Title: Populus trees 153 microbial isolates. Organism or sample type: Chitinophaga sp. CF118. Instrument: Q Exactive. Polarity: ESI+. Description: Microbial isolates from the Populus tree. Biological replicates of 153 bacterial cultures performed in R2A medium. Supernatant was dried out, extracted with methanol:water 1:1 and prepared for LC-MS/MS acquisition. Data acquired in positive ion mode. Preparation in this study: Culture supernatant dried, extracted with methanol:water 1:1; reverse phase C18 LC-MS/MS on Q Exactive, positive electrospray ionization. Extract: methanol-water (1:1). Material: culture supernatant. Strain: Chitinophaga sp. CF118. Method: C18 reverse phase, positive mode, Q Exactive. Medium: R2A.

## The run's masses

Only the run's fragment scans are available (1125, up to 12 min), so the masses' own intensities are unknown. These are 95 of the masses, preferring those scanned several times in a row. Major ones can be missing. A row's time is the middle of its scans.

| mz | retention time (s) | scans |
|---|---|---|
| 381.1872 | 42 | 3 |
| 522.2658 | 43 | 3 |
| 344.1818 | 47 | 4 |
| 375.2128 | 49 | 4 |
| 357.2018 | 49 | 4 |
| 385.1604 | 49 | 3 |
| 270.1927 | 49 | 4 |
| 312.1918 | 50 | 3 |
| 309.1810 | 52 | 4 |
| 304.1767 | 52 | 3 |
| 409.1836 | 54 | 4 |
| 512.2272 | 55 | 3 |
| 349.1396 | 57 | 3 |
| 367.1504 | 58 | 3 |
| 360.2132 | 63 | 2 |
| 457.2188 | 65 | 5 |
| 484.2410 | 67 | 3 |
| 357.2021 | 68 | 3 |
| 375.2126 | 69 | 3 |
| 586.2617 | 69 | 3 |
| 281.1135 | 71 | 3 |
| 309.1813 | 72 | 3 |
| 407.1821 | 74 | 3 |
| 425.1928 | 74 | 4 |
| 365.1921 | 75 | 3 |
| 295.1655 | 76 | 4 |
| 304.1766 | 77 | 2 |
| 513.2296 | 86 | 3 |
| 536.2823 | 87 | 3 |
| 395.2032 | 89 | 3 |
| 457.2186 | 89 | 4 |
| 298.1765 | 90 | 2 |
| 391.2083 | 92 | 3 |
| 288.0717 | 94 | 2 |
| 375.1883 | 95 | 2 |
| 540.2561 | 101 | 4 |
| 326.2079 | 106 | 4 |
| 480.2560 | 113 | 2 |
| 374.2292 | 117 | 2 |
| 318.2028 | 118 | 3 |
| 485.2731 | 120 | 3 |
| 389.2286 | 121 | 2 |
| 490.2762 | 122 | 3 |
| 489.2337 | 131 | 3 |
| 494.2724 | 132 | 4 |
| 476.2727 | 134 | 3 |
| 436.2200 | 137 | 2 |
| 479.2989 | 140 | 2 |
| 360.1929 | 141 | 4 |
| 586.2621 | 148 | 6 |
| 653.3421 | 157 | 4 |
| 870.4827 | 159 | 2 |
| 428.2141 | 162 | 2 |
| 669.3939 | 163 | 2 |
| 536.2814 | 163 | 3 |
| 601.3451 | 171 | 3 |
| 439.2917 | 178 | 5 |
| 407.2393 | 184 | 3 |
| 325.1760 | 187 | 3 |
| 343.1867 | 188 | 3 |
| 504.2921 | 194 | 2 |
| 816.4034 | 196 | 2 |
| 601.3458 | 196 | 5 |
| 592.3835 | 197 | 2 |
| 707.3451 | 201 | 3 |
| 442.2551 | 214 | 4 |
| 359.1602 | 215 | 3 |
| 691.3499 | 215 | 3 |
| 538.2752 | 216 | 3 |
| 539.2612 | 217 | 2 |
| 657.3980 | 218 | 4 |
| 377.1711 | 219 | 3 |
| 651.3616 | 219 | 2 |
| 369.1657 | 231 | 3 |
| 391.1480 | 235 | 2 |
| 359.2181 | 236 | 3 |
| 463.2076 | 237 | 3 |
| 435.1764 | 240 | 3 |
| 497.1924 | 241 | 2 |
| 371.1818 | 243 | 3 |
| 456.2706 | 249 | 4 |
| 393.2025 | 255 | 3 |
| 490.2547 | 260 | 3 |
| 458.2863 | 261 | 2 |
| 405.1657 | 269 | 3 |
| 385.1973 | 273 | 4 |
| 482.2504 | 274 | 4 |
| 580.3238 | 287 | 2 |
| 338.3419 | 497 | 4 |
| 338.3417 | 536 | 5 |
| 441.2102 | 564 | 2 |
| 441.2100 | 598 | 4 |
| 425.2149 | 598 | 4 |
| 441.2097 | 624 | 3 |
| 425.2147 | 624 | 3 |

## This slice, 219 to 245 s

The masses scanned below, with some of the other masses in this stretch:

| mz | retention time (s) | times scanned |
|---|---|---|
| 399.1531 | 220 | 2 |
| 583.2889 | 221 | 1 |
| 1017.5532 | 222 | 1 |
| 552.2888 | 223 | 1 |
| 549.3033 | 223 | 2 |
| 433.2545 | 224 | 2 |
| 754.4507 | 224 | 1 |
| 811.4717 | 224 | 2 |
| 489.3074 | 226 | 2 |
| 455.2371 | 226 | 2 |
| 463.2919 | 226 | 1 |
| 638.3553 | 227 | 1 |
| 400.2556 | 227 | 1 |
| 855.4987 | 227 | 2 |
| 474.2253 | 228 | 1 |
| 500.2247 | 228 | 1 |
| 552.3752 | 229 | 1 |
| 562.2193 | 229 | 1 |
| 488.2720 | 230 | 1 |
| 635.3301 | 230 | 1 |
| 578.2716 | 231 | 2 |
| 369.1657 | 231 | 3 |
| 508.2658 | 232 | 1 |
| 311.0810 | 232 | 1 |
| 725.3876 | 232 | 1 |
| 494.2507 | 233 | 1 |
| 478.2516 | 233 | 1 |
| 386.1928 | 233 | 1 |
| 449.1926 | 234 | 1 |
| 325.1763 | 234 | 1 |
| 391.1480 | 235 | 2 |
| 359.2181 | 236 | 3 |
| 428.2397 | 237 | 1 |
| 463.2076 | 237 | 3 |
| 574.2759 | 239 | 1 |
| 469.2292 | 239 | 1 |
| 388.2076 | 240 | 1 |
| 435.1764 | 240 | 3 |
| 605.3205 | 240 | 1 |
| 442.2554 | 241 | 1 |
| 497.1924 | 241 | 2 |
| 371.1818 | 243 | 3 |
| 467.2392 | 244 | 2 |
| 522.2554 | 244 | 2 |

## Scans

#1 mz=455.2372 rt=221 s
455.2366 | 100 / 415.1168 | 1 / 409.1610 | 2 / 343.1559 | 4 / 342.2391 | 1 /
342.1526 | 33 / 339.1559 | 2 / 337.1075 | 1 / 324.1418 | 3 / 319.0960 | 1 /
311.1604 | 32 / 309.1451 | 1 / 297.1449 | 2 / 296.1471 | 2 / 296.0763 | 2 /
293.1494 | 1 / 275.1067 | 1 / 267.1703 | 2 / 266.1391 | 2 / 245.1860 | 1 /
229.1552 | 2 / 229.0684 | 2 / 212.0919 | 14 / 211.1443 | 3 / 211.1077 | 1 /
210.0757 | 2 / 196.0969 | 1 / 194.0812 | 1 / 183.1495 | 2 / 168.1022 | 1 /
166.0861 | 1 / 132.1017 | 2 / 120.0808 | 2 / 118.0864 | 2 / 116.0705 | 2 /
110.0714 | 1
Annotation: C20H36N2NaO8+; most likely C20H36N2O8 as [M+Na]+. No structure assigned. Another ion of the same compound would help confirm this.

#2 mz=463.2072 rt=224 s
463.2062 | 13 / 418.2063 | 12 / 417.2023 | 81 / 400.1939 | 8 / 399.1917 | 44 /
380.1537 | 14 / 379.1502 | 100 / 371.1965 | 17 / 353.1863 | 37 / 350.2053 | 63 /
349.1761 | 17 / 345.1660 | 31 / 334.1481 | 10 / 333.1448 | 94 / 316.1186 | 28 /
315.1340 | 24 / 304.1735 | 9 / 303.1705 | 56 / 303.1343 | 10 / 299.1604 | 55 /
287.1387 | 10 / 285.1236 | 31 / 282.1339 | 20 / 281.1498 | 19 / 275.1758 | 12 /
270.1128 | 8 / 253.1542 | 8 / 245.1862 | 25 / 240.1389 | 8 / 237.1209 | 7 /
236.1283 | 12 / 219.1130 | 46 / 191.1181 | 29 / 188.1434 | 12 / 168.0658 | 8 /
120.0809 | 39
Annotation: Fragments: 379.1502 C18H23N2O7+, 333.1448 C17H21N2O5+. C23H31N2O8+; most likely C23H30N2O8 as [M+H]+. No structure assigned.

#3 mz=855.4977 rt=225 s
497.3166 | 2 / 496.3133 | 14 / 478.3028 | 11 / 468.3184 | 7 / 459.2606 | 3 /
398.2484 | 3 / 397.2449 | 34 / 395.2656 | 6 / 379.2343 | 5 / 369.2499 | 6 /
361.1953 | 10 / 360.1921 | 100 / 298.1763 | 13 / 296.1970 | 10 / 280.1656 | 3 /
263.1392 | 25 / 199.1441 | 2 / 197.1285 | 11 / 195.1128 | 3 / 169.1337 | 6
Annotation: Fragment formulas: 298.1763 C14H24N3O4+, 263.1392 C14H19N2O3+. [M+H]+ of C43H66N8O10; a weak lead is CC(C)C(NC(=O)C(NC(=O)C1CCCN1C(=O)C(N)C(C)O)C(C)C)C(=O)NC(C(=O)N1CCCC1C(=O)N1CCCC1C(=O)NC(Cc1ccccc1)C(=O)O)C(C)C or something close to it.

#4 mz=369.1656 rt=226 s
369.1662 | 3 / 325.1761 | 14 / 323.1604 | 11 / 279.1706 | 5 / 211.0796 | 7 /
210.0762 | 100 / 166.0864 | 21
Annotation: Assigned product ions: 325.1761 C16H25N2O5+, 210.0762 C10H12NO4+, 166.0864 C9H12NO2+. C17H25N2O7+; most likely C17H24N2O7 as [M+H]+. No structure assigned.

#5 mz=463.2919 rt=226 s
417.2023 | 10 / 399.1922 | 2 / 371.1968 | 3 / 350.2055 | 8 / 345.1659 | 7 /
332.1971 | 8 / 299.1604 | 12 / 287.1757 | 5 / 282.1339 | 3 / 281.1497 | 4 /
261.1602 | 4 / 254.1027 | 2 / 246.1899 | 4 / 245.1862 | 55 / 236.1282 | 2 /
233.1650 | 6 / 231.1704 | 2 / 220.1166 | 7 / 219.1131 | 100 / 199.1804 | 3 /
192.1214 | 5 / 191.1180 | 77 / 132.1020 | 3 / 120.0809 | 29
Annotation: Peaks explained: 332.1971 C18H26N3O3+, 299.1604 C14H23N2O5+, 245.1862 C12H25N2O3+, 233.1650 C14H21N2O+, 219.1131 C12H15N2O2+, 191.1180 C11H15N2O+. C24H39N4O5+; most likely C24H38N4O5 as [M+H]+. No structure assigned.

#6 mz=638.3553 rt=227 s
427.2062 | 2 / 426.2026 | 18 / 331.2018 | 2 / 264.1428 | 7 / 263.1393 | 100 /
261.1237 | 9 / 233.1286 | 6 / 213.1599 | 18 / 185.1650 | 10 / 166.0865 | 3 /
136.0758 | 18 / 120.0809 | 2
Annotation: Peaks explained: 263.1393 C14H19N2O3+, 136.0758 C8H10NO+. C34H48N5O7+; most likely C34H47N5O7 as [M+H]+. No structure assigned.

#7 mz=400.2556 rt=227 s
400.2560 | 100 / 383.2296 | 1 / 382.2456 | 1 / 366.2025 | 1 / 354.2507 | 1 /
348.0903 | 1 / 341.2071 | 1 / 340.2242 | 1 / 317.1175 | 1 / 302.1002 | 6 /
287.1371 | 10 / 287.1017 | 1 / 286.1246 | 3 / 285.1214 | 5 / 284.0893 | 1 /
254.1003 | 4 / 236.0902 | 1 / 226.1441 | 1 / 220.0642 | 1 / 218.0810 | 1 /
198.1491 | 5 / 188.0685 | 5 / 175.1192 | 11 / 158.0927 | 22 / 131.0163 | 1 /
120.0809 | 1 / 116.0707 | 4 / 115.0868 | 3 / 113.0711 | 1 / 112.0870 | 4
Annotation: Fragment formulas: 198.1491 C11H20NO2+, 175.1192 C6H15N4O2+, 158.0927 C6H12N3O2+, 116.0707 C5H10NO2+, 115.0868 C5H11N2O+, 112.0870 C5H10N3+. C18H34N5O5+; most likely C18H33N5O5 as [M+H]+. No structure assigned.

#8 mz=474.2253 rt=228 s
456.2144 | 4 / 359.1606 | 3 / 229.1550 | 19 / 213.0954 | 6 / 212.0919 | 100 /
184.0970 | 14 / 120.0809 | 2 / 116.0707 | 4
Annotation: Tentative formulas, best first: C24H32N3O7+ 0.10. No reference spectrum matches.

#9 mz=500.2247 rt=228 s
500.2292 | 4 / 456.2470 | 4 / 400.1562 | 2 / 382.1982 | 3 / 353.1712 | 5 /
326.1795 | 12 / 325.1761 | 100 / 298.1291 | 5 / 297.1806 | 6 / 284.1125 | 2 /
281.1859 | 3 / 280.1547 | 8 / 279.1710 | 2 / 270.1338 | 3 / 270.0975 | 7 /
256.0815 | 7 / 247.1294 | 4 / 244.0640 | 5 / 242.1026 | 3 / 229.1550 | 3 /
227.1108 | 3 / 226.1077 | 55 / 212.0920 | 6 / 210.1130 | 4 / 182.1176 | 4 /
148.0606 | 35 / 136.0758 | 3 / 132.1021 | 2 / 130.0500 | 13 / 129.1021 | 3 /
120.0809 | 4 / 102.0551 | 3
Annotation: By mass alone: 148.0606 C5H10NO4+, 130.0500 C5H8NO3+. Tentative formulas, best first: C22H34N3O10+ 0.13. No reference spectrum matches.

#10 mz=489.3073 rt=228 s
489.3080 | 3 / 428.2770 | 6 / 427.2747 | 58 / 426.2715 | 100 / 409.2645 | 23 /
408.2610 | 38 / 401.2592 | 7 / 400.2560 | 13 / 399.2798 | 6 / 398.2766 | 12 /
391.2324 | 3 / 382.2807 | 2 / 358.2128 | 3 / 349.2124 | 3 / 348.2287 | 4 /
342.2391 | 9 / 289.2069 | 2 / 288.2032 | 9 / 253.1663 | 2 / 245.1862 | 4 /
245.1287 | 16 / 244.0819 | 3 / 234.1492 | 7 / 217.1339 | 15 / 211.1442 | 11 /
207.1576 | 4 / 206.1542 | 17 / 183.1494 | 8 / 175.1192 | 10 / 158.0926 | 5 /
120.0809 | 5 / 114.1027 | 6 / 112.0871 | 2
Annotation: Peaks explained: 342.2391 C17H32N3O4+, 245.1287 C14H17N2O2+, 217.1339 C13H17N2O+, 211.1442 C11H19N2O2+, 206.1542 C13H20NO+, 175.1192 C6H15N4O2+. C26H41N4O5+; most likely C26H40N4O5 as [M+H]+. No structure assigned.

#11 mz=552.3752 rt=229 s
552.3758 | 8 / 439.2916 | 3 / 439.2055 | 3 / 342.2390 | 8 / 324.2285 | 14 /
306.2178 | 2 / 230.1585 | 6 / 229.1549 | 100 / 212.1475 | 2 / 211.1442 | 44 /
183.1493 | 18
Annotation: Fragments: 229.1549 C11H21N2O3+, 211.1442 C11H19N2O2+. C28H50N5O6+; most likely C28H49N5O6 as [M+H]+. No structure assigned. Class: Carboxylic acids and derivatives.
Possible structures for C28H49N5O6 [M+H]+ (probability):
  CC(C)CC(N)C(=O)N1CCCC1C(=O)NC(CC(C)C)C(=O)N1CCCC1C(=O)NC(CC(C)C)C(=O)O 0.33
  CCC(C)C(N)C(=O)N1CCCC1C(=O)NC(C(=O)N1CCCC1C(=O)NC(C(=O)O)C(C)CC)C(C)CC (in silico) 0.10
  none of these 0.57

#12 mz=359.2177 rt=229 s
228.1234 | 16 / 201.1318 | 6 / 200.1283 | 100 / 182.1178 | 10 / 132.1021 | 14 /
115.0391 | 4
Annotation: Peaks explained: 228.1234 C11H18NO4+, 200.1283 C10H18NO3+, 132.1021 C6H14NO2+. C17H31N2O6+; most likely C17H30N2O6 as [M+H]+. No structure assigned.

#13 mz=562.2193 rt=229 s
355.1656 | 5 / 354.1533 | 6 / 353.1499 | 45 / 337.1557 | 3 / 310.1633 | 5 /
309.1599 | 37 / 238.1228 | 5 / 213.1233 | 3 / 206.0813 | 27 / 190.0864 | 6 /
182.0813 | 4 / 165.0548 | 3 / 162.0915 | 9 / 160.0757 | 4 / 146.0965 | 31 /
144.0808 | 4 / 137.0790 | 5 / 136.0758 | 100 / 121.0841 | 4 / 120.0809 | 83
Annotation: By mass alone: 146.0965 C10H12N+, 136.0758 C8H10NO+. Possible markers: 136.0758 (tyrosine immonium). Tentative formulas, best first: C30H32N3O8+ 0.16. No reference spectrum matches.

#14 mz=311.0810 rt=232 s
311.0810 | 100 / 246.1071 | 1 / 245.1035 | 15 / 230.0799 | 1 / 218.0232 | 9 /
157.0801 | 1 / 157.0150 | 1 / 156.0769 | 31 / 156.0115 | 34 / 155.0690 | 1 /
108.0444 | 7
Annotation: Peaks explained: 245.1035 C12H13N4O2+, 156.0769 C6H10N3O2+, 156.0115 C6H6NO2S+. C12H14N4O4S, seen as [M+H]+. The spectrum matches Sulfadimethoxine, COc1cc(NS(=O)(=O)c2ccc(N)cc2)nc(OC)n1 (MSI level 2).

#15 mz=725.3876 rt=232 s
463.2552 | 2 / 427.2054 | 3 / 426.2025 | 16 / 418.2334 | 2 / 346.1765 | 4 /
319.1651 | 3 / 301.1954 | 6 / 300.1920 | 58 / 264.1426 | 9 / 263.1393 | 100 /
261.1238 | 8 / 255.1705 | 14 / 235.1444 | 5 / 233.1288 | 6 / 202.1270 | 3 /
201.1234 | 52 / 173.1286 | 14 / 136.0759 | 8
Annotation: Fragments: 300.1920 C14H26N3O4+, 263.1393 C14H19N2O3+. C37H53N6O9+; most likely C37H52N6O9 as [M+H]+. No structure assigned.
Possible structures for C37H52N6O9 [M+H]+ (probability):
  CC(C)CC(NC(=O)C(N)CO)C(=O)NC(C(=O)NC(Cc1ccc(O)cc1)C(=O)N1CCCC1C(=O)NC(Cc1ccccc1)C(=O)O)C(C)C (in silico) 0.10
  none of these 0.90

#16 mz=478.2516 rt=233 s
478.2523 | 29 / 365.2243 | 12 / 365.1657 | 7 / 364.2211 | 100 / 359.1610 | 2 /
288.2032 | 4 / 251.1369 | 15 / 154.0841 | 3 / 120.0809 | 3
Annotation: Assigned product ions: 364.2211 C17H31N3NaO4+, 251.1369 C11H20N2NaO3+. C22H37N3NaO7+; most likely C22H37N3O7 as [M+Na]+. No structure assigned.

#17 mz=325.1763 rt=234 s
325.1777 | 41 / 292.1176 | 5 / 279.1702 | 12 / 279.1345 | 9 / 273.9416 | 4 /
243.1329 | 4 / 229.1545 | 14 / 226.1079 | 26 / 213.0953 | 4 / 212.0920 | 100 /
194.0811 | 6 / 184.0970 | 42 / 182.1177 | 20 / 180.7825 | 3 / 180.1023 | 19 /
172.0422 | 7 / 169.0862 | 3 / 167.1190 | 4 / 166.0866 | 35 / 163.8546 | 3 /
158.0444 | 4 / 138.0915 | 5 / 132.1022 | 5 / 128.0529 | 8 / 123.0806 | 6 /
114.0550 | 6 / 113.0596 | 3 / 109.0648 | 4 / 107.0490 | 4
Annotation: Tentative composition C16H25N2O5+. Possibly formed in the source.

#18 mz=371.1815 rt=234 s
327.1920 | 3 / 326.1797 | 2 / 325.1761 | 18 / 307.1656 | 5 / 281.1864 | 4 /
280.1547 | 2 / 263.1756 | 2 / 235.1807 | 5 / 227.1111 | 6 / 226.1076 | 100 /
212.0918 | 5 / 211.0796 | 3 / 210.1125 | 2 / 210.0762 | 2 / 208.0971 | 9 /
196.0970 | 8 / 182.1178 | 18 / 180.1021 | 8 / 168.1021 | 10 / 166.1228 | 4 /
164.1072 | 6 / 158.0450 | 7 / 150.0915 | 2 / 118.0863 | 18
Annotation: Fragment formulas: 226.1076 C11H16NO4+, 182.1178 C10H16NO2+. C17H27N2O7+; most likely C17H26N2O7 as [M+H]+. No structure assigned.

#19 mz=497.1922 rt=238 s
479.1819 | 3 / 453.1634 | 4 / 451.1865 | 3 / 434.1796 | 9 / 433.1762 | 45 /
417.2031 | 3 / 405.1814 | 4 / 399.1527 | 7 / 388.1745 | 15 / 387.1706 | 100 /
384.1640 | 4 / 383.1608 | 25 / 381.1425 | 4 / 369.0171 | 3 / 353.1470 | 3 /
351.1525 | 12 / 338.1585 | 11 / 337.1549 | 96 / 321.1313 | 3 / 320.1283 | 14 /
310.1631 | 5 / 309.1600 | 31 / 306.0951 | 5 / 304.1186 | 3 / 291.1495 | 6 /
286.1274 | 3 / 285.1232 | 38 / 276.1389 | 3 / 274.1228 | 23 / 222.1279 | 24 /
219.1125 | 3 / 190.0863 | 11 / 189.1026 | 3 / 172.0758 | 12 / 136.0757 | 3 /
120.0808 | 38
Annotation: Fragment formulas: 387.1706 C24H23N2O3+, 337.1549 C20H21N2O3+. C26H29N2O8+; most likely C26H28N2O8 as [M+H]+. No structure assigned.

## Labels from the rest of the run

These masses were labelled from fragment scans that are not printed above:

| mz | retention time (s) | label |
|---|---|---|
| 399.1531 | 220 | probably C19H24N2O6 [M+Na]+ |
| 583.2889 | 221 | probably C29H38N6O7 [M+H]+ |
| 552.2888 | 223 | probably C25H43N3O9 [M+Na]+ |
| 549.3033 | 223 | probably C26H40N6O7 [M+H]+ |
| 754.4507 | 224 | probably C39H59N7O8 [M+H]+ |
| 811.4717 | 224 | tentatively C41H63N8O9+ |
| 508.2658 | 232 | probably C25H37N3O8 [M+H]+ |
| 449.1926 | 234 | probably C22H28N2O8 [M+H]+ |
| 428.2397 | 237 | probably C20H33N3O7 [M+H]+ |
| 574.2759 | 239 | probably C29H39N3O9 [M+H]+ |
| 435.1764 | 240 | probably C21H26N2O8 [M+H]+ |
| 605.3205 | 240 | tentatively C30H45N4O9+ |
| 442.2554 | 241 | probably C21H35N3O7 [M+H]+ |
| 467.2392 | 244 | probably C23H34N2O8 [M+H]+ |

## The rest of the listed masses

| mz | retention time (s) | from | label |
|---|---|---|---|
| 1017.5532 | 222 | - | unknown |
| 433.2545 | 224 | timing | probably [M+H]+ of the molecule that gives 455.2371 (C20H36N2O8) |
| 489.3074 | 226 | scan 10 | probably C26H40N4O5 [M+H]+ |
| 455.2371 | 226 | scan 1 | probably C20H36N2O8 [M+Na]+ |
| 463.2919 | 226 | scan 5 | probably C24H38N4O5 [M+H]+ |
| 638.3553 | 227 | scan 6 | probably C34H47N5O7 [M+H]+ |
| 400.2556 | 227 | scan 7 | probably C18H33N5O5 [M+H]+ |
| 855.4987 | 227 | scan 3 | tentatively CC(C)C(NC(=O)C(NC(=O)C1CCCN1C(=O)C(N)C(C)O)C(C)C)C(=O)NC(C(=O)N1CCCC1C(=O)N1CCCC1C(=O)NC(Cc1ccccc1)C(=O)O)C(C)C or an isomer, C43H66N8O10 [M+H]+ |
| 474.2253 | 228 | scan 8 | unknown |
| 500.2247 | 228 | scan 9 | unknown |
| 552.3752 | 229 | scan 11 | probably C28H49N5O6 [M+H]+ |
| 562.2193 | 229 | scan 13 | unknown |
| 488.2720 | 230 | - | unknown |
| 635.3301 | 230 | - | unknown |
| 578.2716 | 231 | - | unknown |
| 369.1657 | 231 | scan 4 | probably C17H24N2O7 [M+H]+ |
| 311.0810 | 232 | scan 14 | putatively Sulfadimethoxine, C12H14N4O4S [M+H]+, often an added standard |
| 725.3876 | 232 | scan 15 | probably C37H52N6O9 [M+H]+ |
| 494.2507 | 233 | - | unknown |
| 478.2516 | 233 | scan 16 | probably C22H37N3O7 [M+Na]+ |
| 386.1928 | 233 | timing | probably [M+NH4]+ of the molecule that gives 369.1657 (C17H24N2O7) |
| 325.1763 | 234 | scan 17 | tentatively C16H25N2O5+ |
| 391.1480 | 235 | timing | probably [M+Na]+ of the molecule that gives 369.1657 (C17H24N2O7) |
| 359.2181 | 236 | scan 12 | probably C17H30N2O6 [M+H]+ |
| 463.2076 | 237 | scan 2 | probably C23H30N2O8 [M+H]+ |
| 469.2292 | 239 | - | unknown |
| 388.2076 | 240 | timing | probably [M+NH4]+ of the molecule that gives 371.1818 (C17H26N2O7) |
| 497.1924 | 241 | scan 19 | probably C26H28N2O8 [M+H]+ |
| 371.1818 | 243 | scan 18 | probably C17H26N2O7 [M+H]+ |
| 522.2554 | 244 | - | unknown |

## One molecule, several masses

- At 226 s, 2 masses probably come from one molecule, C20H36N2O8: 455.2371 [M+Na]+ and 433.2545 [M+H]+.
- At 231 s, 3 masses probably come from one molecule, C17H24N2O7: 369.1657 [M+H]+, 391.1480 [M+Na]+ and 386.1928 [M+NH4]+.
- At 243 s, 2 masses probably come from one molecule, C17H26N2O7: 371.1818 [M+H]+ and 388.2076 [M+NH4]+.